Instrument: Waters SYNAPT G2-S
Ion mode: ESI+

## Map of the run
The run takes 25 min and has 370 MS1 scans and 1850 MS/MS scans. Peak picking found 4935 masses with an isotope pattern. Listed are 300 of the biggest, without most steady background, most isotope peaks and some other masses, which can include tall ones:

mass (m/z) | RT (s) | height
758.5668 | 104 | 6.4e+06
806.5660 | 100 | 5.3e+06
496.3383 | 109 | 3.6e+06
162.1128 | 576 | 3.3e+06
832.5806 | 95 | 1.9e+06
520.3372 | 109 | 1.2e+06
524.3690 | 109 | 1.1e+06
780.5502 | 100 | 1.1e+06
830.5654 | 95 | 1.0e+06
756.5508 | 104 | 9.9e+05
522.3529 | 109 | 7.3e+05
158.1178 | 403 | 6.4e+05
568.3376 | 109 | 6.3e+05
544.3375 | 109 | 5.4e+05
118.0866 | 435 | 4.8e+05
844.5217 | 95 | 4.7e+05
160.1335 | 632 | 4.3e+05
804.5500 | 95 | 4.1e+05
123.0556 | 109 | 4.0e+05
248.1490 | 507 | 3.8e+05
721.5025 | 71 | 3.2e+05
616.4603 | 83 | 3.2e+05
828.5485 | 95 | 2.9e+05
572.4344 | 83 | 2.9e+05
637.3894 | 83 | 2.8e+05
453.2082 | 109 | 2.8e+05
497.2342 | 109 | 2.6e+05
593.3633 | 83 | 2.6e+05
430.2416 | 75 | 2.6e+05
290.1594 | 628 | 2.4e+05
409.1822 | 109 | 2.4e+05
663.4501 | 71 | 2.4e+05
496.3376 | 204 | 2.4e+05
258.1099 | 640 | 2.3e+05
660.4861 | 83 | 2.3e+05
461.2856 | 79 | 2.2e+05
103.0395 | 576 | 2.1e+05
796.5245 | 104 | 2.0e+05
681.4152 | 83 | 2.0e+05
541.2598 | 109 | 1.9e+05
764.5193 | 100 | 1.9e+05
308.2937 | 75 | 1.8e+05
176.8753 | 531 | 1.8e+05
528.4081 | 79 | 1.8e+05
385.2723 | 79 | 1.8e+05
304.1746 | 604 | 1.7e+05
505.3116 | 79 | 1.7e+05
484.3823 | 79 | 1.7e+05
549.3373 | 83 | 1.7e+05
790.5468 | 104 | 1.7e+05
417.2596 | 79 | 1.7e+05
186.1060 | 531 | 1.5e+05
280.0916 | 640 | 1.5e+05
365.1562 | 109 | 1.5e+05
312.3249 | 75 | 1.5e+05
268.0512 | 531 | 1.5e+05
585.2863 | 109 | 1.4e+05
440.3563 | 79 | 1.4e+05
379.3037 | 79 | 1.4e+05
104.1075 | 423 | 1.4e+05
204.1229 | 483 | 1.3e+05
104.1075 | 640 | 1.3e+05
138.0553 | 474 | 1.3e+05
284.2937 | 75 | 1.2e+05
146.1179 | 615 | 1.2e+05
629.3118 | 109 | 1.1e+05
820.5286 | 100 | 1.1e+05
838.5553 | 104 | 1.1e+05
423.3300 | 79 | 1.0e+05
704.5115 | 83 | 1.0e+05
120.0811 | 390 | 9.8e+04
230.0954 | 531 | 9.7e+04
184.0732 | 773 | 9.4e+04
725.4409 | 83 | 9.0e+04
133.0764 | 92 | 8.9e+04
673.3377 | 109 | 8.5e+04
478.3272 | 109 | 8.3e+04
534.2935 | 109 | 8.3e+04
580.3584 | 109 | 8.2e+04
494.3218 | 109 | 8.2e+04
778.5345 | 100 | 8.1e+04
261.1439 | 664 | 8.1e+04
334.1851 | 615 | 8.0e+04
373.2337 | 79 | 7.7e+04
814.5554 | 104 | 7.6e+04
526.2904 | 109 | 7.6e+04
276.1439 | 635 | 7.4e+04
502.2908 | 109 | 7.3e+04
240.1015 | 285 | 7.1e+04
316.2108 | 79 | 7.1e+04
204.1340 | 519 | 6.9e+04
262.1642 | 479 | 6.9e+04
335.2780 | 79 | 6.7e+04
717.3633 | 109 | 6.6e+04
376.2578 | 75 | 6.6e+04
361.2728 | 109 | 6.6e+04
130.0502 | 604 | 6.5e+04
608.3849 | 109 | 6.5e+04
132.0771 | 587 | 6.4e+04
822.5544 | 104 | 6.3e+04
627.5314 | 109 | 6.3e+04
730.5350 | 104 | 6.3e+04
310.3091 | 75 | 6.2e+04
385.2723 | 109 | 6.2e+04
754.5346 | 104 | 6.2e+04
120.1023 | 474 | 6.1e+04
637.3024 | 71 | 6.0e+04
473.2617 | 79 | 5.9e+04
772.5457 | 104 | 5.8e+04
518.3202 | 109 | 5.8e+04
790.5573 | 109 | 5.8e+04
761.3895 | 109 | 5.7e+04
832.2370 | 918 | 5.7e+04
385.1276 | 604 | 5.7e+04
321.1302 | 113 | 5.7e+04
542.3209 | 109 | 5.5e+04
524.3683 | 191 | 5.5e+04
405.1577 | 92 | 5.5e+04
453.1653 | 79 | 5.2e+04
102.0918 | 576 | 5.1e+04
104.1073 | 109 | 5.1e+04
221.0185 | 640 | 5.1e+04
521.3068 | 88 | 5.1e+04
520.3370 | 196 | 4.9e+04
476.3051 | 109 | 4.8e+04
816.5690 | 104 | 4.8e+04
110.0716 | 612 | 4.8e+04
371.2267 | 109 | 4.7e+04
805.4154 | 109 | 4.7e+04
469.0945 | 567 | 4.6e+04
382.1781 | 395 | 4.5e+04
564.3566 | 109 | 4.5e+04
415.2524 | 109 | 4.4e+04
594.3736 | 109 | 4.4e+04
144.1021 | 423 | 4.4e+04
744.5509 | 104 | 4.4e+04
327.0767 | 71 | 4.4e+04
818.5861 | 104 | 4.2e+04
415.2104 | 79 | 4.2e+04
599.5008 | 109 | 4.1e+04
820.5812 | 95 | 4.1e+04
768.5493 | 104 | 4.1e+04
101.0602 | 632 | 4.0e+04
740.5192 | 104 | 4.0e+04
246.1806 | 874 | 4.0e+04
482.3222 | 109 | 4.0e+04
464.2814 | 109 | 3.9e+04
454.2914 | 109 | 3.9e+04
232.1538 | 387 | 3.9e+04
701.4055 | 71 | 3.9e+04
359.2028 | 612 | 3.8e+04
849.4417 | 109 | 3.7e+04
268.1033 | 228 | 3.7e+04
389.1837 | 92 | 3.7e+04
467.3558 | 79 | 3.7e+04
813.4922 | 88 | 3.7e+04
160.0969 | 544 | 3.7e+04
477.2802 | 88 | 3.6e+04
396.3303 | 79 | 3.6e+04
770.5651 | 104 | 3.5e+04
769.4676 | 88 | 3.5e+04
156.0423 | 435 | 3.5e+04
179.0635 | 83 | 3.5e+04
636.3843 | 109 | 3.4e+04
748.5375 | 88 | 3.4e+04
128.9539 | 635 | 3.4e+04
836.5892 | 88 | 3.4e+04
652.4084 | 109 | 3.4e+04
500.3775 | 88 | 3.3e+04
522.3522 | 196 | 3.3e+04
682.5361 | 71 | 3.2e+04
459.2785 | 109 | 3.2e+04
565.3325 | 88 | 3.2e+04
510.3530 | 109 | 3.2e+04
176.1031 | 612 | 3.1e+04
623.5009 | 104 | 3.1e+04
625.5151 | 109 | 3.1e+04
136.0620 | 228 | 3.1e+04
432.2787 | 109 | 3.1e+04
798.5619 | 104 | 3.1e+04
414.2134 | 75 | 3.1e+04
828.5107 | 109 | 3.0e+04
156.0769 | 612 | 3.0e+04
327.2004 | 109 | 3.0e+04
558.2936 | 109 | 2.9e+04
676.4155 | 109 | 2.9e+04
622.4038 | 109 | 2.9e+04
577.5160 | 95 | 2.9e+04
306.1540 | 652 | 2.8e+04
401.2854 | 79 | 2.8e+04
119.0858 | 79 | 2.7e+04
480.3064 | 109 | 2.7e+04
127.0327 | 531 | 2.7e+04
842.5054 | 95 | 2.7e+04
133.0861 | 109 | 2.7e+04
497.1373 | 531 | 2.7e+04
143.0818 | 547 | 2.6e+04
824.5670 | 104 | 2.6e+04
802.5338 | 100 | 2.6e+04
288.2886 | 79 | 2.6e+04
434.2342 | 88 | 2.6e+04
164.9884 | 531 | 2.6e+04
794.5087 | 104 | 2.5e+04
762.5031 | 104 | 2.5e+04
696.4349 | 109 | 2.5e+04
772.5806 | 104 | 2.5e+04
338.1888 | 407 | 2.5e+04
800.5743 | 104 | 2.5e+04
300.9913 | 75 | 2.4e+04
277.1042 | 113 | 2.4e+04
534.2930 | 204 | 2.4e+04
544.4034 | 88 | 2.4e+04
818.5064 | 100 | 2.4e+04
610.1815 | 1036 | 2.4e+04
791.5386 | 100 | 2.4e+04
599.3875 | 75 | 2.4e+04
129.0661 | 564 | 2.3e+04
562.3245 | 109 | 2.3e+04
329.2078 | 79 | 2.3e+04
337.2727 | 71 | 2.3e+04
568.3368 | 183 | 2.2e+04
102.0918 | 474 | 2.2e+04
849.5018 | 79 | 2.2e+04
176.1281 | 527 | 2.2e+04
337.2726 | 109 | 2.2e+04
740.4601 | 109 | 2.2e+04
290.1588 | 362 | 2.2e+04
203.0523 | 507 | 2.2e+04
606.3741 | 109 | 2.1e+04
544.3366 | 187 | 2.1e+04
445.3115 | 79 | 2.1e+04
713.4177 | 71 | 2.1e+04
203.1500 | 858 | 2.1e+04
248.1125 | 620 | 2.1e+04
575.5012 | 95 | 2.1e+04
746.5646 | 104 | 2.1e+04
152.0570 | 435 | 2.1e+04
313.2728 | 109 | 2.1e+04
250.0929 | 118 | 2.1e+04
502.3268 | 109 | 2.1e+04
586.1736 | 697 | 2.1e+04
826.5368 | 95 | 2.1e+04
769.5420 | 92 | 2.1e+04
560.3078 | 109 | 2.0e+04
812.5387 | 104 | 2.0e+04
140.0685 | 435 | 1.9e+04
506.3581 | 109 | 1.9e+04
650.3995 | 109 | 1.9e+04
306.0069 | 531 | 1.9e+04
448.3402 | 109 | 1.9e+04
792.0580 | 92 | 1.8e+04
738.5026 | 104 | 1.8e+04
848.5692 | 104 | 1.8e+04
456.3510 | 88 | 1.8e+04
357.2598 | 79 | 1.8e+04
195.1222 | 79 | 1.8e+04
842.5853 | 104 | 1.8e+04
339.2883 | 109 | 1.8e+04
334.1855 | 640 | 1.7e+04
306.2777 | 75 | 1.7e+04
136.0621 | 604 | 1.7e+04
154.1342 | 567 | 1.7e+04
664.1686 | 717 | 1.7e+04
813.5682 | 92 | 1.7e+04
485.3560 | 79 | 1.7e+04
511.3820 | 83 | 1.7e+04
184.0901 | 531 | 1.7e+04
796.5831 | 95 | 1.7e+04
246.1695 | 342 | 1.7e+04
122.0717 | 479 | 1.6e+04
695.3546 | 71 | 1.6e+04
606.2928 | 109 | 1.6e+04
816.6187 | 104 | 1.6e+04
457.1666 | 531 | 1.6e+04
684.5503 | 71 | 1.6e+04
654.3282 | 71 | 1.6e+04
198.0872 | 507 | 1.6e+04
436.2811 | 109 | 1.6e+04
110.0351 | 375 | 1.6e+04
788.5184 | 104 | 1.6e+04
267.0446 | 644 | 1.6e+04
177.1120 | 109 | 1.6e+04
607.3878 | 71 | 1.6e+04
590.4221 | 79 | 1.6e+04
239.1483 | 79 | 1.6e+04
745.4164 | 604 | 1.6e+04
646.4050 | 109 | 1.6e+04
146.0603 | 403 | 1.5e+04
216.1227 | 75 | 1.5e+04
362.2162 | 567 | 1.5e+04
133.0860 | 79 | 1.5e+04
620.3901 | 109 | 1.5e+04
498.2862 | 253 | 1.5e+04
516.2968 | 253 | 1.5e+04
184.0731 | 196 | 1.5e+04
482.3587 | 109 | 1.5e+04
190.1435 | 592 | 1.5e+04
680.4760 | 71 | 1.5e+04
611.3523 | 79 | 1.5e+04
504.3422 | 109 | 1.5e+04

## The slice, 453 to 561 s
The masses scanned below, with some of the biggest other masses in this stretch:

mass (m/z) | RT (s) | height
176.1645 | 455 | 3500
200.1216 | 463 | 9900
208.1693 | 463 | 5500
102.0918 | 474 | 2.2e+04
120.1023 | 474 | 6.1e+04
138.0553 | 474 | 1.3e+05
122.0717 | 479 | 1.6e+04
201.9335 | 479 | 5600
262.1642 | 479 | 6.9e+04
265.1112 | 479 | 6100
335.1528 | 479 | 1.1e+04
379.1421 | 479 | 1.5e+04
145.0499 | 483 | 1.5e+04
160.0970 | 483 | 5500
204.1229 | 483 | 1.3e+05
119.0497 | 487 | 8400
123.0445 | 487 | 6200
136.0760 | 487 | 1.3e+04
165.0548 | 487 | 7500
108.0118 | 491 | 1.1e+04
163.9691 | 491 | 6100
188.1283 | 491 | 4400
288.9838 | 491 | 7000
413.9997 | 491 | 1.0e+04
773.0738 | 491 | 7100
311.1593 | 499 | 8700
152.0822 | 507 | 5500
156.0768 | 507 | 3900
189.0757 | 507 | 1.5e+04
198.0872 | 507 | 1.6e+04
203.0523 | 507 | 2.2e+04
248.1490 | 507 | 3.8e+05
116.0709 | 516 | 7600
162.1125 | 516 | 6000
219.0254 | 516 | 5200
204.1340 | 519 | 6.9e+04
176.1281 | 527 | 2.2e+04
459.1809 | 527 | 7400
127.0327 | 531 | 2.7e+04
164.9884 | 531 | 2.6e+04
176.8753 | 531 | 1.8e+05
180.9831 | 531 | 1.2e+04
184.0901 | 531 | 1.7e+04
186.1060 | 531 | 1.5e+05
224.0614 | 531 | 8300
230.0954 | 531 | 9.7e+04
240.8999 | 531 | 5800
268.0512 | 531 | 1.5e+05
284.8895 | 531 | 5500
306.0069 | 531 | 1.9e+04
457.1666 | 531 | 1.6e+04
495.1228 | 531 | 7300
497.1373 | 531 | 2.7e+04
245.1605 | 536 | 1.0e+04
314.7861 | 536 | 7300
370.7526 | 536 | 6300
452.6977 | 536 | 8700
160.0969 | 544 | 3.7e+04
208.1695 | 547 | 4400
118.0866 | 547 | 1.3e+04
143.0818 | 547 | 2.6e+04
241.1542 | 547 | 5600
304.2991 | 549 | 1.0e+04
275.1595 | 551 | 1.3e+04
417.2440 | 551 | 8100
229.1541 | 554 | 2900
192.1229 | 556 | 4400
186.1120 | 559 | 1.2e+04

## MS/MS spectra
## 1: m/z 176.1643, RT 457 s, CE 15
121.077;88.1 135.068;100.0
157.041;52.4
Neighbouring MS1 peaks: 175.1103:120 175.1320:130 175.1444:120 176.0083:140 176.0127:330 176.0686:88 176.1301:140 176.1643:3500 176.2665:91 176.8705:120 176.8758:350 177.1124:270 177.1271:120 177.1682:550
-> Ion formula probably C9H22NO2+. Much of the strong signal is not assigned to this ion.

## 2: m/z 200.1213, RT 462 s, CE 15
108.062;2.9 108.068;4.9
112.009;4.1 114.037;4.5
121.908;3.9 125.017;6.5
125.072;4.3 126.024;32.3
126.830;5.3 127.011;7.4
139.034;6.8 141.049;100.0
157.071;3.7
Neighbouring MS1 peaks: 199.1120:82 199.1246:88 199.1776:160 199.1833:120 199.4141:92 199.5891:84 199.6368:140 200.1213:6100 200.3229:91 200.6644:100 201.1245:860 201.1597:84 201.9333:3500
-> Ion formula probably C9H18N3S+.
Assigned peaks:
- 141.049 = C6H9N2S+
- 126.024 = C5H6N2S+•
- 114.037 = C5H8NS+

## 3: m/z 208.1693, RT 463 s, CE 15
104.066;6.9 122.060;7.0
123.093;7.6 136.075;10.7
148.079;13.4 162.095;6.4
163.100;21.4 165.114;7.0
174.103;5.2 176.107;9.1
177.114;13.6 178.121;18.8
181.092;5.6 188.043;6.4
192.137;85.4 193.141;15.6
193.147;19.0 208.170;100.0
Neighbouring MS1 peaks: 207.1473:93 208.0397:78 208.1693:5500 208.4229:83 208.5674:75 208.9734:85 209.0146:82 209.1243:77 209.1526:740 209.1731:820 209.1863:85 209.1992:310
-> Ion formula probably C13H22NO+.

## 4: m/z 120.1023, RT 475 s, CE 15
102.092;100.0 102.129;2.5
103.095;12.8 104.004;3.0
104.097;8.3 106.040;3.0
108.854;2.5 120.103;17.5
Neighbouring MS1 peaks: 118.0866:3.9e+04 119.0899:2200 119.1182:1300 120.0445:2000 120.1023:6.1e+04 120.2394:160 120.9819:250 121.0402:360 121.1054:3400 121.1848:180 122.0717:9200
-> Ion C5H14NO2+, likely [M+H]+ of C5H13NO2; structure open. A better scan would help confirm this.
Assigned peaks:
- 120.103 = C5H14NO2+ (precursor)
- 102.092 = C5H12NO+

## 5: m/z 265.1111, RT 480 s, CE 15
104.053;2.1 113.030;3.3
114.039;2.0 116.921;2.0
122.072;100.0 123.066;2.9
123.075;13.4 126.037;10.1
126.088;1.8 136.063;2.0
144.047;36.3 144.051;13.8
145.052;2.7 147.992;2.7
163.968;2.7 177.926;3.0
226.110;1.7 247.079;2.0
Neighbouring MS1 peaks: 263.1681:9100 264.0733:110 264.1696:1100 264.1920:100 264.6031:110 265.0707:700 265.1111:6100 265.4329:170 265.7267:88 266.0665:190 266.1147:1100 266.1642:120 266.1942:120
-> Ion formula C12H17N4OS+; adduct and structure open. Class: Diazines.
Assigned peaks:
- 144.047 = C6H10NOS+
- 126.037 = C6H8NS+
- 122.072 = C6H8N3+

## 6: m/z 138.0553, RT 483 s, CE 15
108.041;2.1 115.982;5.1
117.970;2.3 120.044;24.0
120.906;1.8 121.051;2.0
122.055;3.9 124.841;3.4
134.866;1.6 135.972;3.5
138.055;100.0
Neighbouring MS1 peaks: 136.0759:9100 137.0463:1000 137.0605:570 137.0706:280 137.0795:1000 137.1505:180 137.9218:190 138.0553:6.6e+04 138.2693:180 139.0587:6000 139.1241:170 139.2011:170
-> Ion formula probably C7H8NO2+.
Assigned peaks:
- 138.055 = C7H8NO2+ (precursor)
- 120.044 = C7H6NO+

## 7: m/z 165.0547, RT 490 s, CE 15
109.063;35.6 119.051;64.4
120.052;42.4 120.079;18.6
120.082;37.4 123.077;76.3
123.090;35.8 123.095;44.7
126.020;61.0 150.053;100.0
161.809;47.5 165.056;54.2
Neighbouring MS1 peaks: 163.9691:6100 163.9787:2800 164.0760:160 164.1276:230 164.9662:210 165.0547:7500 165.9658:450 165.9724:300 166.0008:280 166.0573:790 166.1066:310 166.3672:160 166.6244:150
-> Mass differences fit CH2O2 to 119.051.

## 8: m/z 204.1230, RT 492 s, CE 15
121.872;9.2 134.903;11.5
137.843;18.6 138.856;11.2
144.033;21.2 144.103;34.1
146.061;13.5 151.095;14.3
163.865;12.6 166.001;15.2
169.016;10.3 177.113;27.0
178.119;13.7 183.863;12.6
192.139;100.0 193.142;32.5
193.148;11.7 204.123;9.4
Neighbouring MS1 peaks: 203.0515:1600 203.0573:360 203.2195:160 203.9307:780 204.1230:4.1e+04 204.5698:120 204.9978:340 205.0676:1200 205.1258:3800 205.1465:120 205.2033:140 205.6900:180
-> Ion formula probably C9H18NO4+. A better scan would help confirm this. Much of the strong signal is not assigned to this ion.

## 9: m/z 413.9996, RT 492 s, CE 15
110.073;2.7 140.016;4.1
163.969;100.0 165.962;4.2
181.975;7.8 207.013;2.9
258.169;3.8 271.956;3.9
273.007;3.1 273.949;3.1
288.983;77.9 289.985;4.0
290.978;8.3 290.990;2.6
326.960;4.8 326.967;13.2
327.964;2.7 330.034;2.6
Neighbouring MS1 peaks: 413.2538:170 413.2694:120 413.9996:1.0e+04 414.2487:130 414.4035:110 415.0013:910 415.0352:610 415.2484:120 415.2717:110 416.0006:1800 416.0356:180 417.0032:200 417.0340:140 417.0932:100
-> Likely inorganic or metal-containing ion.

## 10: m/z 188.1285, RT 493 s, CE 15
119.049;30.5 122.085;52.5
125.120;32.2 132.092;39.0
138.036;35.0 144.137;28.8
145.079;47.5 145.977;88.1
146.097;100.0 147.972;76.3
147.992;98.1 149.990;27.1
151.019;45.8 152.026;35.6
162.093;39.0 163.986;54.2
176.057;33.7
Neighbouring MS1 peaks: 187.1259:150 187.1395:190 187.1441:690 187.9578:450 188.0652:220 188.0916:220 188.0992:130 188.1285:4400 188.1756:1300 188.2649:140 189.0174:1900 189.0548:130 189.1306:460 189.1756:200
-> Ion formula probably C9H18NO3+. A better scan would help confirm this. Much of the strong signal is not assigned to this ion. The spectrum may be mixed.

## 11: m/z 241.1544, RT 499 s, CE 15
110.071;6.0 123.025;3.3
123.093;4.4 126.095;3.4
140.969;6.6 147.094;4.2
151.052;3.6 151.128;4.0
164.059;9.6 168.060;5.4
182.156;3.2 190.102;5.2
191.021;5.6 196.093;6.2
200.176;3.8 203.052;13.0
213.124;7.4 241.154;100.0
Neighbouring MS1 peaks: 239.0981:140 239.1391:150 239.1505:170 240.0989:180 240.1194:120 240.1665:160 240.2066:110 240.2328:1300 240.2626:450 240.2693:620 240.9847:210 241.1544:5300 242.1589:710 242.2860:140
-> Mass differences fit C2H4 to 213.124. Low-mass fragments fit 123.093 C7H11N2+.

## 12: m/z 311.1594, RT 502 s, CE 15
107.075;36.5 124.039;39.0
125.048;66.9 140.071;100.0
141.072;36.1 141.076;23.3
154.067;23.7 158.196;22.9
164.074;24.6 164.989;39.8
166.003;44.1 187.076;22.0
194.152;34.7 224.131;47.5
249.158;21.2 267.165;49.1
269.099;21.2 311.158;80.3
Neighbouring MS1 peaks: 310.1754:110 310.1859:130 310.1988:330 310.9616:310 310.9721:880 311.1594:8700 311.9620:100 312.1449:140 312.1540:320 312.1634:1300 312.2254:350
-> Ion formula probably C15H23N2O5+. A better scan would help confirm this.

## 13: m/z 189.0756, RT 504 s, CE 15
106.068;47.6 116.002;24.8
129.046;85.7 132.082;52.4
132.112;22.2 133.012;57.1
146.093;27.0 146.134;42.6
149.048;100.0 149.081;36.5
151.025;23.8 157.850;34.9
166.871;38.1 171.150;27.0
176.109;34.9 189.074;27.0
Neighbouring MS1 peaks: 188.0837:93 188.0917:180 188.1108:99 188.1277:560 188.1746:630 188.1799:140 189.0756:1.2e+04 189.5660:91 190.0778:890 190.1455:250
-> Unknown.

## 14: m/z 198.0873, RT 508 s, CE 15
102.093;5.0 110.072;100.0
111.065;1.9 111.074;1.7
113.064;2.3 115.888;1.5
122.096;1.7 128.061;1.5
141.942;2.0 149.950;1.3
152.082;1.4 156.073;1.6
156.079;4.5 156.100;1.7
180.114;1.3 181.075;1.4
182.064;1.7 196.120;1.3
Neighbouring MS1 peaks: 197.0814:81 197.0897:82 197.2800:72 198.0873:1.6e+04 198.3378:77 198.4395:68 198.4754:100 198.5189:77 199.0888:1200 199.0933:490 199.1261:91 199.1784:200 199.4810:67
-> [M+H]+ of C8H11N3O3, probably N-Acetylhistidine, CC(=O)NC(Cc1cnc[nH]1)C(=O)O. Class: Carboxylic acids and derivatives.
Assigned peaks:
- 110.072 = C5H8N3+ histidine immonium
- 102.093 = C5H12NO+
Possible structures for C8H11N3O3 [M+H]+ (probability):
- N-Acetylhistidine, CC(=O)NC(Cc1cnc[nH]1)C(=O)O: 85%
- other: 15%

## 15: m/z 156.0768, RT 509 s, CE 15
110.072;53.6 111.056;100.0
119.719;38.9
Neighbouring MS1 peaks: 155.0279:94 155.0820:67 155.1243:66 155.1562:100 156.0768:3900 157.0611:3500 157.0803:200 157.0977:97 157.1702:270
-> Ion formula probably C6H10N3O2+. A better scan would help confirm this.
Assigned peaks:
- 111.056 = C5H7N2O+
- 110.072 = C5H8N3+
Possible structures for C6H9N3O2 [M+H]+ (probability):
- histidine, NC(Cc1c[nH]cn1)C(=O)O: 7%
- Cc1ncc(N)n1CC(=O)O (in silico): 6%
- other: 87%

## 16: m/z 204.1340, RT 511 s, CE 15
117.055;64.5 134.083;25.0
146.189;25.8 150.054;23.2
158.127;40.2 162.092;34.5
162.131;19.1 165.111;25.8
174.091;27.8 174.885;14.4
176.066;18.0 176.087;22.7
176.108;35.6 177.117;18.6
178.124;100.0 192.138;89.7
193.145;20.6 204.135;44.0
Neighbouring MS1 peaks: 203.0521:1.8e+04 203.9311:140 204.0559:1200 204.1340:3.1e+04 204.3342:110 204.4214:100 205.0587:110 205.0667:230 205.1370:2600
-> Ion formula C8H18N3O3+; adduct and structure open. A better scan would help confirm this. Much of the strong signal is not assigned to this ion.

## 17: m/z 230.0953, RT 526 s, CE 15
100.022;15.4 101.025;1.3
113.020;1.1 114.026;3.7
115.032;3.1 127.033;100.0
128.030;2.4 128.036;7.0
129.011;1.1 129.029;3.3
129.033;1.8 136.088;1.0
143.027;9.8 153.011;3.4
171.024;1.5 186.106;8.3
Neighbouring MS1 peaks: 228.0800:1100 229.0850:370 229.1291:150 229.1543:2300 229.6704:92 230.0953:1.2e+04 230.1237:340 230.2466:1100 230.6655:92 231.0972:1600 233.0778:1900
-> Ion formula C9H16N3O2S+; adduct and structure open. Class: Carboxylic acids and derivatives.
Assigned peaks:
- 186.106 = C8H16N3S+
- 143.027 = C5H7N2OS+
- 127.033 = C5H7N2S+
- 100.022 = C4H6NS+

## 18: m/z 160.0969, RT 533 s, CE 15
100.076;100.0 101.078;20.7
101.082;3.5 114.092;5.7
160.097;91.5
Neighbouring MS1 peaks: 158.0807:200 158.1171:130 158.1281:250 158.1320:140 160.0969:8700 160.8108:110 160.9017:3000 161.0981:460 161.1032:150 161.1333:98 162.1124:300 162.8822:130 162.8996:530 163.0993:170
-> Ion C7H14NO3+, likely [M+H]+ of C7H13NO3; structure open.
Assigned peaks:
- 160.097 = C7H14NO3+ (precursor)
- 114.092 = C6H12NO+
- 100.076 = C5H10NO+

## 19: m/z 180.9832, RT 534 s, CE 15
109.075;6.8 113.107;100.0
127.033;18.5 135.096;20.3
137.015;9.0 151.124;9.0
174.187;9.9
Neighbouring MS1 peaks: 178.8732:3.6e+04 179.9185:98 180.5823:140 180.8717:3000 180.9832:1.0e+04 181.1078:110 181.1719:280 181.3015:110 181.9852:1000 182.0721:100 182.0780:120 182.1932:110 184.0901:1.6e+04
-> Unknown.

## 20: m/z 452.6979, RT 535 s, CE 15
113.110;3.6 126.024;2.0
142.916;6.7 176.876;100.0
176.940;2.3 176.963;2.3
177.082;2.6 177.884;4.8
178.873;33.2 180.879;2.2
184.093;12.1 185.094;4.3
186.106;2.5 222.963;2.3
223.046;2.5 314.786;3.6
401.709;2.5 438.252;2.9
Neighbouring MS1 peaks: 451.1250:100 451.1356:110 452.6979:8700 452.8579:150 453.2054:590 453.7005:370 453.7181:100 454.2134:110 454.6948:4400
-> Likely inorganic or metal-containing ion.

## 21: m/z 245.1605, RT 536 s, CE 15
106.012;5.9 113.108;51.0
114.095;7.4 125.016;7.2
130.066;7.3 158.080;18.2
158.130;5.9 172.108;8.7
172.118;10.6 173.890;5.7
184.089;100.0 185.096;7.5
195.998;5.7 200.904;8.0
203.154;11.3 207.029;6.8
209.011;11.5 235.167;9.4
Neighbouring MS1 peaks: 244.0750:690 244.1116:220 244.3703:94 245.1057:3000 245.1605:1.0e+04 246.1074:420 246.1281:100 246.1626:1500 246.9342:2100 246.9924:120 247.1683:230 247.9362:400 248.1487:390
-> Low-mass fragments fit 113.108 C6H13N2+.

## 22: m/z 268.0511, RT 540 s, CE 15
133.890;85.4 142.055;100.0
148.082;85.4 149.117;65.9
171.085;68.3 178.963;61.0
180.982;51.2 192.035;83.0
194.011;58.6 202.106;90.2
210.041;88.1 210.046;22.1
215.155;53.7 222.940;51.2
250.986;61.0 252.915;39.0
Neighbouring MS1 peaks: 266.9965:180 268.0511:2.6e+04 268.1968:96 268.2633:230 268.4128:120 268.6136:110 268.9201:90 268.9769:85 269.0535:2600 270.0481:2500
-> This mass peaks at the same time as that of scan 17, and together they fit one molecule, C9H15N3O2S, as [M+H]+ there and [M+K]+ here. That would make the ion C9H15KN3O2S+.

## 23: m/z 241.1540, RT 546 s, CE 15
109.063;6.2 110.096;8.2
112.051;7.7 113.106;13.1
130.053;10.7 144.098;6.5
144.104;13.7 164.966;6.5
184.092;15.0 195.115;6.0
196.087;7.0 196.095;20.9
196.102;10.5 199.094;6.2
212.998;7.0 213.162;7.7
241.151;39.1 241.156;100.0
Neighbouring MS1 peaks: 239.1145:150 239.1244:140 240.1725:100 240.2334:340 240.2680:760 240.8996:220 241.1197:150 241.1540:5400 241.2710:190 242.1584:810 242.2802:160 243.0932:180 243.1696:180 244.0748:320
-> Ion formula probably C12H21N2O3+. A better scan would help confirm this.

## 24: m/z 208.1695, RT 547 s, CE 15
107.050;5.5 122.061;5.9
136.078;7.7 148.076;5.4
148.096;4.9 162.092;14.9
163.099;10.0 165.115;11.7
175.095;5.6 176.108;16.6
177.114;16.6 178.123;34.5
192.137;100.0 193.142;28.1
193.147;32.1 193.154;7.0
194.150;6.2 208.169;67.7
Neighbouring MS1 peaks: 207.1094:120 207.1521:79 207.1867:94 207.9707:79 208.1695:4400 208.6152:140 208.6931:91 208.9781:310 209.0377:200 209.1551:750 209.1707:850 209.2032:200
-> Ion formula probably C13H22NO+. A better scan would help confirm this.

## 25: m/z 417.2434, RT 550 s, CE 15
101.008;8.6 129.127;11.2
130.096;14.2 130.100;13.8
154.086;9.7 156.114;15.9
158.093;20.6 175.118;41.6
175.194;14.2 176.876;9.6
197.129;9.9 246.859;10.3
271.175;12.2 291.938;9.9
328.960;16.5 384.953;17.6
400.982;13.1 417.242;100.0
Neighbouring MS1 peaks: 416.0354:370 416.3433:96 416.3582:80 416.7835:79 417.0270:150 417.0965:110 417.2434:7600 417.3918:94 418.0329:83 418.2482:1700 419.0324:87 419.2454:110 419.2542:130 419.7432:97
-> Unassigned.

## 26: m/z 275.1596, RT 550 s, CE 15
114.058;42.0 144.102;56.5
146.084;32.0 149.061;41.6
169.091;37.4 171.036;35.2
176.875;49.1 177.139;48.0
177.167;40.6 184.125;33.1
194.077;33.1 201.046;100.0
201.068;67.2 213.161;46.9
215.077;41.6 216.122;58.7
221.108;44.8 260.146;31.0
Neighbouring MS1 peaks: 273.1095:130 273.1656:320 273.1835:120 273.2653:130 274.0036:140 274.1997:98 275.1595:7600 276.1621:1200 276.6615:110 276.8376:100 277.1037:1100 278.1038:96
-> Unassigned.

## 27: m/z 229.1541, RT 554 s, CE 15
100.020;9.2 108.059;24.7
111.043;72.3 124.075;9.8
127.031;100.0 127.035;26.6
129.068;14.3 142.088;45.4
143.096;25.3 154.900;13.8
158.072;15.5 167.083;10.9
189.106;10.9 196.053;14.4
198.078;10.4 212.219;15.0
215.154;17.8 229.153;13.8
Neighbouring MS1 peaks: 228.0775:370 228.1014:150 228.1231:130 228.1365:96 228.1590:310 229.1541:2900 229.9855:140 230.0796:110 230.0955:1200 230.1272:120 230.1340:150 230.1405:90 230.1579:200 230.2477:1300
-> Ion formula probably C11H21N2O3+. The call may need more than this one scan. Much of the strong signal is not assigned to this ion.

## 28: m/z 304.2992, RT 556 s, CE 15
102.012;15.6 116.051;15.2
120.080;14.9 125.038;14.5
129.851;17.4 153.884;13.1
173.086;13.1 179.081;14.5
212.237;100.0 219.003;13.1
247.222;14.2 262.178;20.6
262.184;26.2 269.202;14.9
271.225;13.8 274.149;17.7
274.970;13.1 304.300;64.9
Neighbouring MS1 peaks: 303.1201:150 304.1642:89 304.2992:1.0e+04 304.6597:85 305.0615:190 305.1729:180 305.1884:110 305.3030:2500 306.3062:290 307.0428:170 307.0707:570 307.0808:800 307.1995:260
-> Tentatively Benzododecinium, CCCCCCCCCCCC[N+](C)(C)Cc1ccccc1 or a related isomer (C21H38N, [M]+). Much of the strong signal is not assigned to this ion.

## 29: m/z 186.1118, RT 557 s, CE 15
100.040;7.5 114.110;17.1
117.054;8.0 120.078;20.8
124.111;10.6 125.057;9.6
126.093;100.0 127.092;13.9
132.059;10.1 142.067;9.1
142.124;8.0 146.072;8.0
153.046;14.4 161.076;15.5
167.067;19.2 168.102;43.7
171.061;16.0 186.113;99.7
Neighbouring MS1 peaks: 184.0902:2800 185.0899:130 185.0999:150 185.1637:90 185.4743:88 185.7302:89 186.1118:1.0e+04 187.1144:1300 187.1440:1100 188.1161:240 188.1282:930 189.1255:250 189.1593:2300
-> Ion formula probably C9H16NO3+. Much of the strong signal is not assigned to this ion.

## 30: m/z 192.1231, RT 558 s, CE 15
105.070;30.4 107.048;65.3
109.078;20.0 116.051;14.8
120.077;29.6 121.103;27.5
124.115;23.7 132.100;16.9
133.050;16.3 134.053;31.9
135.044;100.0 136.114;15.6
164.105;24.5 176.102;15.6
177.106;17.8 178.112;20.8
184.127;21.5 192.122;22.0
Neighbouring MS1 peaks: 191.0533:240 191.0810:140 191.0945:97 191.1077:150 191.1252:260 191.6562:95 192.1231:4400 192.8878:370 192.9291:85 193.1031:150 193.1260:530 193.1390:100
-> Mass differences fit C3H9N to 133.050.

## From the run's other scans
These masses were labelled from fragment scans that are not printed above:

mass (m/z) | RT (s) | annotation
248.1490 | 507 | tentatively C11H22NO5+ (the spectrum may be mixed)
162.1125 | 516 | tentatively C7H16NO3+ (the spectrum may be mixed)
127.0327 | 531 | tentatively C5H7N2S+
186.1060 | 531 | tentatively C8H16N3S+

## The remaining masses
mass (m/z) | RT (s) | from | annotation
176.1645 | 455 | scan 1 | tentatively C9H22NO2+ (the spectrum may be mixed)
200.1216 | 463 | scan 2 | tentatively C9H18N3S+
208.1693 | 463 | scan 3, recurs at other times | tentatively C13H22NO+ (perhaps background, or a peak's tail)
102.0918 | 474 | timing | probably [M+H-H2O]+ of the molecule that gives 120.1023 (C5H13NO2)
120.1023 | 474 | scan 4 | probably C5H13NO2 [M+H]+
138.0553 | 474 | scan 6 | tentatively C7H8NO2+
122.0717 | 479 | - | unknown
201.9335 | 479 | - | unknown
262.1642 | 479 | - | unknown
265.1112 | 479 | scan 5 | C12H17N4OS+
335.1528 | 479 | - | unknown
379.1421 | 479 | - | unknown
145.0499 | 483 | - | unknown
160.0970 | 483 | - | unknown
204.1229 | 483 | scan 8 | tentatively C9H18NO4+ (the spectrum may be mixed)
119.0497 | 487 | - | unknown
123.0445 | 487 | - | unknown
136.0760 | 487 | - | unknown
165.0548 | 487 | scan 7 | unknown
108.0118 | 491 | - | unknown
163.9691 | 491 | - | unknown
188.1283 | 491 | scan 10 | tentatively C9H18NO3+ (the spectrum may be mixed)
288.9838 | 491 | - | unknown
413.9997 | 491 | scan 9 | probably an inorganic or metal-containing ion
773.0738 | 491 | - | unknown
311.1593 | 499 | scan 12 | tentatively C15H23N2O5+
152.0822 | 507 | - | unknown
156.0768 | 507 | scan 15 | tentatively C6H10N3O2+
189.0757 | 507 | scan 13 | unknown
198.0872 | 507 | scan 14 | likely N-Acetylhistidine, C8H11N3O3 [M+H]+
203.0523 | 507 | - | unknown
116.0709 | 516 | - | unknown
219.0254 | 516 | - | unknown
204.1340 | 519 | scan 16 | probably C8H18N3O3+ (the spectrum may be mixed)
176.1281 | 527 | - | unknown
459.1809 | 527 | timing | probably [2M+H]+ of the molecule that gives 268.0512 (C9H15N3O2S)
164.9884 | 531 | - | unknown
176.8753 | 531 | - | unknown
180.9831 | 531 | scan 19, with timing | probably an in-source fragment of the molecule that gives 268.0512 (C9H15N3O2S)
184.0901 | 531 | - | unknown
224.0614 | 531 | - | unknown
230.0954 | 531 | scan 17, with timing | probably [M+H]+ of the molecule that gives 268.0512 (C9H15N3O2S)
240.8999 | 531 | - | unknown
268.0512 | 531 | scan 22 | probably C9H15KN3O2S+ (the spectrum may be mixed), which with 230.0954, 459.1809, 497.1373 and 180.9831 fits [M+K]+ of C9H15N3O2S
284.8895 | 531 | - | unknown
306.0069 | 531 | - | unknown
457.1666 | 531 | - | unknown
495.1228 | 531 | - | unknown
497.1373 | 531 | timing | probably [2M+K]+ of the molecule that gives 268.0512 (C9H15N3O2S)
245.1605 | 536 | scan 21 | unknown
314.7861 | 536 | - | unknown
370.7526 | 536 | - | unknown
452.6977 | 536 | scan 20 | probably an inorganic or metal-containing ion
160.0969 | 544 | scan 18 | probably C7H13NO3 [M+H]+
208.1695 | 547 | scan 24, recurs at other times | tentatively C13H22NO+ (perhaps background, or a peak's tail)
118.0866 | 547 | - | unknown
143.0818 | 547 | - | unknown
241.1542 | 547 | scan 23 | tentatively C12H21N2O3+
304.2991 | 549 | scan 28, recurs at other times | tentatively Benzododecinium or an isomer, C21H38N [M]+ (the spectrum may be mixed), usually a lab contaminant (perhaps background, or a peak's tail)
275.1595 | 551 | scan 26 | unknown
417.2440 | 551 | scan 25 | unknown
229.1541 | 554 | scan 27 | tentatively C11H21N2O3+ (the spectrum may be mixed)
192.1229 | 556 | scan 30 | unknown
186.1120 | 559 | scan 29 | tentatively C9H16NO3+ (the spectrum may be mixed)

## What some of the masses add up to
- At 474 s, 2 masses probably come from one molecule, C5H13NO2: 120.1023 [M+H]+ and 102.0918 [M+H-H2O]+.
- At 531 s, 5 masses probably come from one molecule, C9H15N3O2S: 268.0512 [M+K]+, 230.0954 [M+H]+, 459.1809 [2M+H]+, 497.1373 [2M+K]+ and 180.9831 fragment.